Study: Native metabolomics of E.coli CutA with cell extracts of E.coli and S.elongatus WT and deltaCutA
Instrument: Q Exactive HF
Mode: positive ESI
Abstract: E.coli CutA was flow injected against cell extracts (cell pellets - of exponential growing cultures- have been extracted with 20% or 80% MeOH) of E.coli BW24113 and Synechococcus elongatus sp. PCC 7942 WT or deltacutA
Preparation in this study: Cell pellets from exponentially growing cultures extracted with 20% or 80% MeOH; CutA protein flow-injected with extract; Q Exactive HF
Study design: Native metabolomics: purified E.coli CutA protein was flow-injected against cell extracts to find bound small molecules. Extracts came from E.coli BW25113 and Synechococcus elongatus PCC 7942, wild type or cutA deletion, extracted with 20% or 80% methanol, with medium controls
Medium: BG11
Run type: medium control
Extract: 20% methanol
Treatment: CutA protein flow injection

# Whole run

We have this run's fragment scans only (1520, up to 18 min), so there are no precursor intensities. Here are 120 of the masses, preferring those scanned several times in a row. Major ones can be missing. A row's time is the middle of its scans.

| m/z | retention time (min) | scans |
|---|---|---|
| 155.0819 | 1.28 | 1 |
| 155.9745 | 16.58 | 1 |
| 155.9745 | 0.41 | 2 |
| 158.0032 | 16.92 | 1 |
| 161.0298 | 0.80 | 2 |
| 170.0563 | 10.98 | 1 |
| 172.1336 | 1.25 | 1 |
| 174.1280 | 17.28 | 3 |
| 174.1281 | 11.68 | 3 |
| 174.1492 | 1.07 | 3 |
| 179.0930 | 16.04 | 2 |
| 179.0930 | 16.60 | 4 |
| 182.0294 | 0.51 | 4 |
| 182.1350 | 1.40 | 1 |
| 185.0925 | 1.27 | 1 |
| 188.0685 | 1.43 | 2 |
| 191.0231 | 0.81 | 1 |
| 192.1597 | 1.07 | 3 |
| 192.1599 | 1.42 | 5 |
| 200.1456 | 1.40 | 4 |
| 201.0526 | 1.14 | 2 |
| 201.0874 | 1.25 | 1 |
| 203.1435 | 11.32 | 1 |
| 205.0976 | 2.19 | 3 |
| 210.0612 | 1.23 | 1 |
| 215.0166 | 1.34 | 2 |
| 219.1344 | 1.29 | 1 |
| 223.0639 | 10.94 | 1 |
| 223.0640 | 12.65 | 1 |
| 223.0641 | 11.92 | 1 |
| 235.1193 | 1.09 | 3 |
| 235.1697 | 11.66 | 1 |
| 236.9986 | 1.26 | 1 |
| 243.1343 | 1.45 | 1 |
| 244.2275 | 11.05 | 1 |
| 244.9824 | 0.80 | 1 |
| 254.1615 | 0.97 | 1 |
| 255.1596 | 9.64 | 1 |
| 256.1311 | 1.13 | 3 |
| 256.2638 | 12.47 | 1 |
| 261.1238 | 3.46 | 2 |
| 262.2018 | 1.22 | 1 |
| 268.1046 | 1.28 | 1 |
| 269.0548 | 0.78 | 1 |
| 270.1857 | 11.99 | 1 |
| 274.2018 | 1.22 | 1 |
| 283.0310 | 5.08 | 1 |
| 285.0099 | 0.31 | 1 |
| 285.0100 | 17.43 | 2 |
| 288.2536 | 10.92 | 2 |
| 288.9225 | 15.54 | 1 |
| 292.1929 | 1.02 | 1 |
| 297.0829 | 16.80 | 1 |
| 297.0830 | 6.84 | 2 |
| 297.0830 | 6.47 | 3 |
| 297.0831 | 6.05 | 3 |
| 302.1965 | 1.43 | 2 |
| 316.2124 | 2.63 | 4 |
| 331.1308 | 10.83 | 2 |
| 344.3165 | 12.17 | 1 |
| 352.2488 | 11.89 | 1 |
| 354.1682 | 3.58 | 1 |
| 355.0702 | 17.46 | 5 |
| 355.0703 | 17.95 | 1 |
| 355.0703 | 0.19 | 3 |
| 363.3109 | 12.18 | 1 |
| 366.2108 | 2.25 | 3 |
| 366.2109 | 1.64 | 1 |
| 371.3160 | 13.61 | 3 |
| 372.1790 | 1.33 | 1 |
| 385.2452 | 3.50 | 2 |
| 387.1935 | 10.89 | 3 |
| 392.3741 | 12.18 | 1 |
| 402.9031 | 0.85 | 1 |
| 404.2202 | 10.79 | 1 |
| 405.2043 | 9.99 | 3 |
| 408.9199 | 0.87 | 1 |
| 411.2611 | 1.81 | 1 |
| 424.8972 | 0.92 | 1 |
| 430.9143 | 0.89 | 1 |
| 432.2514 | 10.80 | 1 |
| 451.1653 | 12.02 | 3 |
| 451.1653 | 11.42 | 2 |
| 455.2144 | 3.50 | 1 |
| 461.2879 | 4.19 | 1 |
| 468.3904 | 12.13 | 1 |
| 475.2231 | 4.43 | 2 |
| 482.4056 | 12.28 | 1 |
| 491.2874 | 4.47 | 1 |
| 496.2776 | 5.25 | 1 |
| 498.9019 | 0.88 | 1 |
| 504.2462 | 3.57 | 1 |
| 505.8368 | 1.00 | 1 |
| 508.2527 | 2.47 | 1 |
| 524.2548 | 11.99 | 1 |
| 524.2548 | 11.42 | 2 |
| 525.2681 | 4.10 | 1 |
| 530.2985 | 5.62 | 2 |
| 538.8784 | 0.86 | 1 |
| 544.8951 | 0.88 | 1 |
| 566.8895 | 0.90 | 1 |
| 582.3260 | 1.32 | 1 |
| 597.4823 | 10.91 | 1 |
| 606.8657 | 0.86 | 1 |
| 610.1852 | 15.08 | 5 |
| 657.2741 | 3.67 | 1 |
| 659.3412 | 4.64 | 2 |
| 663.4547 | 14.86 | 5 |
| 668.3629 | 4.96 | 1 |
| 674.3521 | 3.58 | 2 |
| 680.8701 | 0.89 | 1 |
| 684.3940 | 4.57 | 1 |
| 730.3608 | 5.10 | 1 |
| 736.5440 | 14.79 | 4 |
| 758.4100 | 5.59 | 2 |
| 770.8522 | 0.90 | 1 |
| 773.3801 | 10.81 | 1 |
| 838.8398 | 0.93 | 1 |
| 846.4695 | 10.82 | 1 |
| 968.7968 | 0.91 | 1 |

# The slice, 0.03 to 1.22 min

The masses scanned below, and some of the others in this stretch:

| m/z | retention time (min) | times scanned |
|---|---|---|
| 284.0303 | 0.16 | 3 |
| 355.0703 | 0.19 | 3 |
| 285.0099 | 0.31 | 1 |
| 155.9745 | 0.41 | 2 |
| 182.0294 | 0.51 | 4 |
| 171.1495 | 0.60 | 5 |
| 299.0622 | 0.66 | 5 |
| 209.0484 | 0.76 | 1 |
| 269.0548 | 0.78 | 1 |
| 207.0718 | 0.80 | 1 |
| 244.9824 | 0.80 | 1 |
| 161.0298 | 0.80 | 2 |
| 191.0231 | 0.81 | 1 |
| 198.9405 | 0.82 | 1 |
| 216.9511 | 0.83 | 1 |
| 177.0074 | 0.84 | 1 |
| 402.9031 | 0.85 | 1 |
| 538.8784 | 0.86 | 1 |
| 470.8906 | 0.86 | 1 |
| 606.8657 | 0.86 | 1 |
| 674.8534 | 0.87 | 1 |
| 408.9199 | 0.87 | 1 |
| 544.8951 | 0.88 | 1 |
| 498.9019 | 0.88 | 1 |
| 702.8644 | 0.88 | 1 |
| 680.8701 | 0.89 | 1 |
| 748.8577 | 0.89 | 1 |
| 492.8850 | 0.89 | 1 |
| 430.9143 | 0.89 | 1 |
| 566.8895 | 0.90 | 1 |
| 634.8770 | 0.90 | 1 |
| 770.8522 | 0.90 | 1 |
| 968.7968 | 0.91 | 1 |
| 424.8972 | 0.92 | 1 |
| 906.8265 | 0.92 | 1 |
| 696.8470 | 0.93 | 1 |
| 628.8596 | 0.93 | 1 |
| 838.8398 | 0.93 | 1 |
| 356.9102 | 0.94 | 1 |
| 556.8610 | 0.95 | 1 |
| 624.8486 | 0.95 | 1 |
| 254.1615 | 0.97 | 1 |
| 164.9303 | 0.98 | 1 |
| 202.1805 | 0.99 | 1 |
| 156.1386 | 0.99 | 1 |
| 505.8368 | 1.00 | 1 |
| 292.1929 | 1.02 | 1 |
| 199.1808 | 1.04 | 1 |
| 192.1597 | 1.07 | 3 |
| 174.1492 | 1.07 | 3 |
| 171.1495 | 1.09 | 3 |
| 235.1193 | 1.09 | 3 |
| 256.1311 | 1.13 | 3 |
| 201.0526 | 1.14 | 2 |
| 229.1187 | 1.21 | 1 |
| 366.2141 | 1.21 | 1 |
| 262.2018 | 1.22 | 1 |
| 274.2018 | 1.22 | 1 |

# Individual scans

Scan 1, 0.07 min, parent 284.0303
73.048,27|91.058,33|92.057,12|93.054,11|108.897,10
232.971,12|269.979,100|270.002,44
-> Likely inorganic or metal-containing ion. A better scan would help confirm this. Confidence 0.78.

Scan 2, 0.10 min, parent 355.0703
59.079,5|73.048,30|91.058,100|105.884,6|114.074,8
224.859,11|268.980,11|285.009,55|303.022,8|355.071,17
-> Likely siloxane background ion. Confidence 0.95.

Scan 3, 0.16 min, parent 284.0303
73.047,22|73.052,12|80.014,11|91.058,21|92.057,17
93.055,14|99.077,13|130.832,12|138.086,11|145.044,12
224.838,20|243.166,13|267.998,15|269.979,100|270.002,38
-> Likely inorganic or metal-containing ion. A better scan would help confirm this. Confidence 0.78.

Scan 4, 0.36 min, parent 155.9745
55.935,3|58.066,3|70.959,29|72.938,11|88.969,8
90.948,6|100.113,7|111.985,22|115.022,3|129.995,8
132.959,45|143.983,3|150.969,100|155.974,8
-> Likely inorganic or metal-containing ion. Confidence 0.80.

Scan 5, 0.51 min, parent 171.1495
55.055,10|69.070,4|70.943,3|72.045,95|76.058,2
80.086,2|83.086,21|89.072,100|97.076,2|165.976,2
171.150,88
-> Ion C9H19N2O+, likely [M+H]+ of C9H18N2O; structure open. Confidence 0.90.
Candidates for C9H18N2O [M+H]+, with the chance of each: 3-Cyclohexyl-1,1-dimethylurea, CN(C)C(=O)NC1CCCCC1 (0.28) | none of these (0.72)
Peak formulas, by exact mass: 55.055: C4H7+ | 72.045: C3H6NO+ (C6H13N lost) | 83.086: C6H11+ (C3H8N2O lost) | 89.072: C3H9N2O+ (C6H10 lost) | 171.150: C9H19N2O+ (precursor)

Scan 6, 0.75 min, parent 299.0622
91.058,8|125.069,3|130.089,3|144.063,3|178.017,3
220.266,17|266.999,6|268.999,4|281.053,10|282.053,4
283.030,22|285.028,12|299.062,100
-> Likely metal adduct ion. Confidence 0.52.

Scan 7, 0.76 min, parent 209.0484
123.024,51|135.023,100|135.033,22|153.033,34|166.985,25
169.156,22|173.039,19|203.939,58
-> Likely inorganic or metal-containing ion. A better scan would help confirm this. Confidence 0.78.

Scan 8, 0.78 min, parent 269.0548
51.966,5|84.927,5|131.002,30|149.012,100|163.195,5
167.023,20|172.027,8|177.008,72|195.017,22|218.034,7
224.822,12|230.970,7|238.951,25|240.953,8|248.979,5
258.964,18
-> Likely metal adduct ion. Confidence 0.77.

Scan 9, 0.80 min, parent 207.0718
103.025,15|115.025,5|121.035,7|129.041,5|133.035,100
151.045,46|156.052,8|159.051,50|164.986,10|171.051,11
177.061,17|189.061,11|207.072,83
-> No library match. No confident formula. Neutral losses: H2O to 189.061, CH2O to 177.061, 2 H2O to 171.051.

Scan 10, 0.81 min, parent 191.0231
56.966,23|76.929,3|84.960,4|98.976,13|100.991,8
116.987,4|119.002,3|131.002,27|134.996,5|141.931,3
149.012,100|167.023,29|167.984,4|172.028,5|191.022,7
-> Likely calcium adduct ion: CaC5H11O5+. Confidence 0.93.

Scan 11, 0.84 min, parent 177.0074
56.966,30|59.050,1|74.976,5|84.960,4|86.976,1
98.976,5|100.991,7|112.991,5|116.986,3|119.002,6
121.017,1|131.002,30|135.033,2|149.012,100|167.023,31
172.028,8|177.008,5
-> Likely calcium adduct ion: CaC4H9O5+. Confidence 0.97.

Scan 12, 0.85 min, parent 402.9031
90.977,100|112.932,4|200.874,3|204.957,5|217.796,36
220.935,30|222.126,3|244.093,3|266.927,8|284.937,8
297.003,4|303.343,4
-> Likely inorganic or metal-containing ion. Confidence 0.80.

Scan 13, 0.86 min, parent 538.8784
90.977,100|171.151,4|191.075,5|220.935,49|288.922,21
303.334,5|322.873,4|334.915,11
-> Likely inorganic or metal-containing ion. Confidence 0.80.

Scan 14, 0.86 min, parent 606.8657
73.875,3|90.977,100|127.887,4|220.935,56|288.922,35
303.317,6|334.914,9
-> Likely inorganic or metal-containing ion. Confidence 0.80.

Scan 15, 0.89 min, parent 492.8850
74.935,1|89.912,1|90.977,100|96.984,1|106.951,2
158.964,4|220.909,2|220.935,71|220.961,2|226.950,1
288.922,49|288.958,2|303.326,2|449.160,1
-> Likely inorganic or metal-containing ion. Confidence 0.80.

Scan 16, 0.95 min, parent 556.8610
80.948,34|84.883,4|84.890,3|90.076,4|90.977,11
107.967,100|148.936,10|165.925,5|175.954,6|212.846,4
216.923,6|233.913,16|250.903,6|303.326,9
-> Likely inorganic or metal-containing ion. Confidence 0.65.

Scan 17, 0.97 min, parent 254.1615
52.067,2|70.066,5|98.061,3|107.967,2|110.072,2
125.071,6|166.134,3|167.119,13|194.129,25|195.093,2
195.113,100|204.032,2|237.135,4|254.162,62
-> [M+H]+ of C11H19N5O2; a weak lead is Verpacamide A, NC(N)=NCCCC1NC(=O)C2CCCN2C1=O or something close to it. Confidence 0.60.
Peak formulas, by exact mass: 70.066: C4H8N+ | 125.071: C6H9N2O+ | 167.119: C9H15N2O+ (C2H5N3O lost) | 194.129: C10H16N3O+ (CH4N2O lost) | 195.113: C10H15N2O2+ (CH5N3 lost) | 254.162: C11H20N5O2+ (precursor)

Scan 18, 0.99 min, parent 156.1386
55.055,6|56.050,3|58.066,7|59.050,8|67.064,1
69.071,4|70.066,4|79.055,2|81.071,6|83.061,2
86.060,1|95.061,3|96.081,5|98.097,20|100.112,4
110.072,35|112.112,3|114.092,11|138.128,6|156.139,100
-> Ion formula C9H18NO+; adduct and structure open. May be an in-source fragment. Confidence 0.99.
Peak formulas, by exact mass: 55.055: C4H7+ | 56.050: C3H6N+ | 58.066: C3H8N+ (C6H10O lost) | 59.050: C3H7O+ (C6H11N lost) | 69.071: C5H9+ (C4H9NO lost) | 70.066: C4H8N+ (C5H10O lost) | 79.055: C6H7+ | 81.071: C6H9+ (C3H9NO lost) | 86.060: C4H8NO+ (C5H10 lost) | 96.081: C6H10N+ (C3H8O lost) | 98.097: C6H12N+ (C3H6O lost) | 100.112: C6H14N+ (C3H4O lost) | 112.112: C7H14N+ (C2H4O lost) | 114.092: C6H12NO+ (C3H6 lost) | 138.128: C9H16N+ (H2O lost) | 156.139: C9H18NO+ (precursor)

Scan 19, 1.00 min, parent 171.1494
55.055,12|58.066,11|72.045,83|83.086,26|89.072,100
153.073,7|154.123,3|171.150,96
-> Ion C9H19N2O+, likely [M+H]+ of C9H18N2O; structure open. Confidence 0.90.
Candidates for C9H18N2O [M+H]+, with the chance of each: 3-Cyclohexyl-1,1-dimethylurea, CN(C)C(=O)NC1CCCCC1 (0.28) | none of these (0.72)
Peak formulas, by exact mass: 55.055: C4H7+ | 58.066: C3H8N+ | 72.045: C3H6NO+ (C6H13N lost) | 83.086: C6H11+ (C3H8N2O lost) | 89.072: C3H9N2O+ (C6H10 lost) | 171.150: C9H19N2O+ (precursor)

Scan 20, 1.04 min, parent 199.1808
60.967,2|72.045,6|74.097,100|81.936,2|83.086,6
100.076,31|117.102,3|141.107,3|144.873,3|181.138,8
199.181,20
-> Ion C11H23N2O+, likely [M+H]+ of C11H22N2O; structure open. Confidence 0.95. Class: Organic carbonic acids and derivatives.
Candidates for C11H22N2O [M+H]+, with the chance of each: 3-cyclohexyl-1,1-diethylurea, CCN(CC)C(=O)NC1CCCCC1 (0.20) | none of these (0.80)
Peak formulas, by exact mass: 72.045: C3H6NO+ | 74.097: C4H12N+ | 83.086: C6H11+ | 100.076: C5H10NO+ (C6H13N lost) | 199.181: C11H23N2O+ (precursor)

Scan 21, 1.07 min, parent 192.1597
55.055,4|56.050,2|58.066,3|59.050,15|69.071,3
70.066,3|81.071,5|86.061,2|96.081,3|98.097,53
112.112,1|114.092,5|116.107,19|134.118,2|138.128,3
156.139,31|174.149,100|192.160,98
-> [M+H]+, C9H21NO3, CC(O)CN(CC(C)O)CC(C)O, Triisopropanolamine [level 2].
Peak formulas, by exact mass: 59.050: C3H7O+ | 81.071: C6H9+ | 96.081: C6H10N+ | 98.097: C6H12N+ | 114.092: C6H12NO+ | 116.107: C6H14NO+ (C3H8O2 lost) | 138.128: C9H16N+ (3 H2O lost) | 156.139: C9H18NO+ (2 H2O lost) | 174.149: C9H20NO2+ (H2O lost) | 192.160: C9H22NO3+ (precursor)

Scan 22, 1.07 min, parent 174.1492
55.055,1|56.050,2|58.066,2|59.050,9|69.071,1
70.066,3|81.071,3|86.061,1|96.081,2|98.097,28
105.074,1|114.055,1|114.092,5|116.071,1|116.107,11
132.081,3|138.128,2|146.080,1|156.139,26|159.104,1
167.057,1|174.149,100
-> Comes out with scan 21, and the two masses fit one molecule, C9H21NO3, as [M+H]+ there and [M+H-H2O]+ here. That would make the ion C9H20NO2+.
Peak formulas, by exact mass: 55.055: C4H7+ | 56.050: C3H6N+ | 58.066: C3H8N+ | 59.050: C3H7O+ | 69.071: C5H9+ | 70.066: C4H8N+ | 81.071: C6H9+ | 96.081: C6H10N+ | 98.097: C6H12N+ (C3H8O2 lost) | 114.092: C6H12NO+ (C3H8O lost) | 116.107: C6H14NO+ (C3H6O lost) | 138.128: C9H16N+ (2 H2O lost) | 156.139: C9H18NO+ (H2O lost) | 174.149: C9H20NO2+ (precursor)

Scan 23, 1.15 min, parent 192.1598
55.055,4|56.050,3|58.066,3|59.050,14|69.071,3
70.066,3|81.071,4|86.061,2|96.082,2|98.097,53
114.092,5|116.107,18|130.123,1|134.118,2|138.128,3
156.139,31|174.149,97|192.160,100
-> Triisopropanolamine, C9H21NO3, [M+H]+, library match (level 2). SMILES CC(O)CN(CC(C)O)CC(C)O.
Peak formulas, by exact mass: 59.050: C3H7O+ | 81.071: C6H9+ | 96.082: C6H10N+ | 98.097: C6H12N+ | 114.092: C6H12NO+ | 116.107: C6H14NO+ (C3H8O2 lost) | 138.128: C9H16N+ (3 H2O lost) | 156.139: C9H18NO+ (2 H2O lost) | 174.149: C9H20NO2+ (H2O lost) | 192.160: C9H22NO3+ (precursor)

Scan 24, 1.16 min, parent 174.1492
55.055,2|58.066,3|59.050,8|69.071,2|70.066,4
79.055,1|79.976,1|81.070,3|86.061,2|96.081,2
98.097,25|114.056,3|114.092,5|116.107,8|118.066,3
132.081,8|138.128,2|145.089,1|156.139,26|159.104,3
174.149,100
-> Appears at about the same time as scan 21, and the two masses fit one molecule, C9H21NO3, as [M+H]+ there and [M+H-H2O]+ here. The ion is then C9H20NO2+.
Peak formulas, by exact mass: 55.055: C4H7+ | 58.066: C3H8N+ | 59.050: C3H7O+ | 69.071: C5H9+ | 70.066: C4H8N+ | 79.055: C6H7+ | 81.070: C6H9+ | 86.061: C4H8NO+ (C5H12O lost) | 96.081: C6H10N+ | 98.097: C6H12N+ (C3H8O2 lost) | 114.092: C6H12NO+ (C3H8O lost) | 116.107: C6H14NO+ (C3H6O lost) | 138.128: C9H16N+ (2 H2O lost) | 156.139: C9H18NO+ (H2O lost) | 174.149: C9H20NO2+ (precursor)

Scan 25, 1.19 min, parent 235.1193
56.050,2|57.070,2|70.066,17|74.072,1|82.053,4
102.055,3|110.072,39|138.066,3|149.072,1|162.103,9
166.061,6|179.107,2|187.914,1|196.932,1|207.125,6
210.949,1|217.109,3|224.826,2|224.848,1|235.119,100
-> Level 2: Cyclo(his-pro) | C11H14N4O2 | [M+H]+ | O=C1NC(Cc2cnc[nH]2)C(=O)N2CCCC12.
Peak formulas, by exact mass: 70.066: C4H8N+ | 110.072: C5H8N3+ | 138.066: C6H8N3O+ (C5H7NO lost) | 162.103: C9H12N3+ (C2H3NO2 lost) | 166.061: C7H8N3O2+ (C4H7N lost) | 207.125: C10H15N4O+ (CO lost) | 217.109: C11H13N4O+ (H2O lost) | 235.119: C11H15N4O2+ (precursor)

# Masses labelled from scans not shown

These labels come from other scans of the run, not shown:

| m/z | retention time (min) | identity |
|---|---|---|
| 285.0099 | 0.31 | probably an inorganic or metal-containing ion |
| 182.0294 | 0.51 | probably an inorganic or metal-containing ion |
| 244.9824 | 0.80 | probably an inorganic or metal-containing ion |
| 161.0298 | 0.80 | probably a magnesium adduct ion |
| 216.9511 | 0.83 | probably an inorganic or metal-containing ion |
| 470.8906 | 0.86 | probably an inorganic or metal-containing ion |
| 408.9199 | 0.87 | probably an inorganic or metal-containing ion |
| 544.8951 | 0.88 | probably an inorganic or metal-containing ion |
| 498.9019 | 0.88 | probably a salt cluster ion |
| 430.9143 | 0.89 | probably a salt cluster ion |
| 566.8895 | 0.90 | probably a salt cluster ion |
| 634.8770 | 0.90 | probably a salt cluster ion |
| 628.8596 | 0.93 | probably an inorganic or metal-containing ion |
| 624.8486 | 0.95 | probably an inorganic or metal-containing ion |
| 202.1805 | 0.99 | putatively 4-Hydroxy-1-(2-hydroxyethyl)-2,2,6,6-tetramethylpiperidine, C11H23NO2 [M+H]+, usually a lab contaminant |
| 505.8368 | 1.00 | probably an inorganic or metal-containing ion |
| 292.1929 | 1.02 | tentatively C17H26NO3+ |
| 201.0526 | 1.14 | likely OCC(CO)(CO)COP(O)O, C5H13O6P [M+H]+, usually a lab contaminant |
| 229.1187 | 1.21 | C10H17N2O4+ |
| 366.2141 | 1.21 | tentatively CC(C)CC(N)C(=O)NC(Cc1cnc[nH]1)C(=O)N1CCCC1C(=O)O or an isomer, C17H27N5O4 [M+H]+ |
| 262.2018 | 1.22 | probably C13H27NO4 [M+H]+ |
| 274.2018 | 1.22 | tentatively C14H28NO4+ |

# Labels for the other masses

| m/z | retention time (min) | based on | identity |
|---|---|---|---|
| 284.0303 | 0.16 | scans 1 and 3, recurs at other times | probably an inorganic or metal-containing ion (perhaps background, or a peak's tail) |
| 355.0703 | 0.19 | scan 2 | probably a siloxane background ion |
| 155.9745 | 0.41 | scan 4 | probably an inorganic or metal-containing ion |
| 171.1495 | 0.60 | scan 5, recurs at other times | probably C9H18N2O [M+H]+ (perhaps background, or a peak's tail) |
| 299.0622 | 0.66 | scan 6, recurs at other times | probably a metal adduct ion (perhaps background, or a peak's tail) |
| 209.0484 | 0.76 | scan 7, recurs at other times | probably an inorganic or metal-containing ion (perhaps background, or a peak's tail) |
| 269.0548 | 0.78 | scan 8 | probably a metal adduct ion |
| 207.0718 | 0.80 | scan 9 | no label |
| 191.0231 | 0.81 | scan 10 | probably a calcium adduct ion |
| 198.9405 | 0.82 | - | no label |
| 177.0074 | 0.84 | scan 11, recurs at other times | probably a calcium adduct ion (perhaps background, or a peak's tail) |
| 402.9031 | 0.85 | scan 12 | probably an inorganic or metal-containing ion |
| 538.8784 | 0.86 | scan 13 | probably an inorganic or metal-containing ion |
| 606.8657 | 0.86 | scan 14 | probably an inorganic or metal-containing ion |
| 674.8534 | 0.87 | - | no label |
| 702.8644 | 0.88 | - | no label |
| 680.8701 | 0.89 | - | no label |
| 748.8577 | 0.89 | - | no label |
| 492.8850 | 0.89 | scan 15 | probably an inorganic or metal-containing ion |
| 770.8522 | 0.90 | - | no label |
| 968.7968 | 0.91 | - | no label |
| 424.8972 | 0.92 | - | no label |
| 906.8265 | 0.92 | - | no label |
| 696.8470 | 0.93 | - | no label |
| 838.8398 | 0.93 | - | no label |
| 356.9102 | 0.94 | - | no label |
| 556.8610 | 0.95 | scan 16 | probably an inorganic or metal-containing ion |
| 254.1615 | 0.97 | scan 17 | tentatively Verpacamide A or an isomer, C11H19N5O2 [M+H]+ |
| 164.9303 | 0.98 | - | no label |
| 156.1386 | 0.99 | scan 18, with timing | probably [M+H-2H2O]+ of the molecule that gives 192.1597 (putatively Triisopropanolamine), usually a lab contaminant |
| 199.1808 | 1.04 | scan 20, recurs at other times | probably C11H22N2O [M+H]+ (perhaps background, or a peak's tail) |
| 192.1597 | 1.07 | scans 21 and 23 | putatively Triisopropanolamine, C9H21NO3 [M+H]+, usually a lab contaminant |
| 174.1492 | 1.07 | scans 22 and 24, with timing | probably [M+H-H2O]+ of the molecule that gives 192.1597 (putatively Triisopropanolamine), usually a lab contaminant |
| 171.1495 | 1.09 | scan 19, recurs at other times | probably C9H18N2O [M+H]+ (perhaps background, or a peak's tail) |
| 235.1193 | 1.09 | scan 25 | putatively Cyclo(his-pro), C11H14N4O2 [M+H]+ |
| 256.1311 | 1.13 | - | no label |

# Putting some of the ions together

- At 1.07 min, 3 masses probably come from one molecule, putatively Triisopropanolamine (C9H21NO3), usually a lab contaminant: 192.1597 [M+H]+, 174.1492 [M+H-H2O]+ and 156.1386 [M+H-2H2O]+.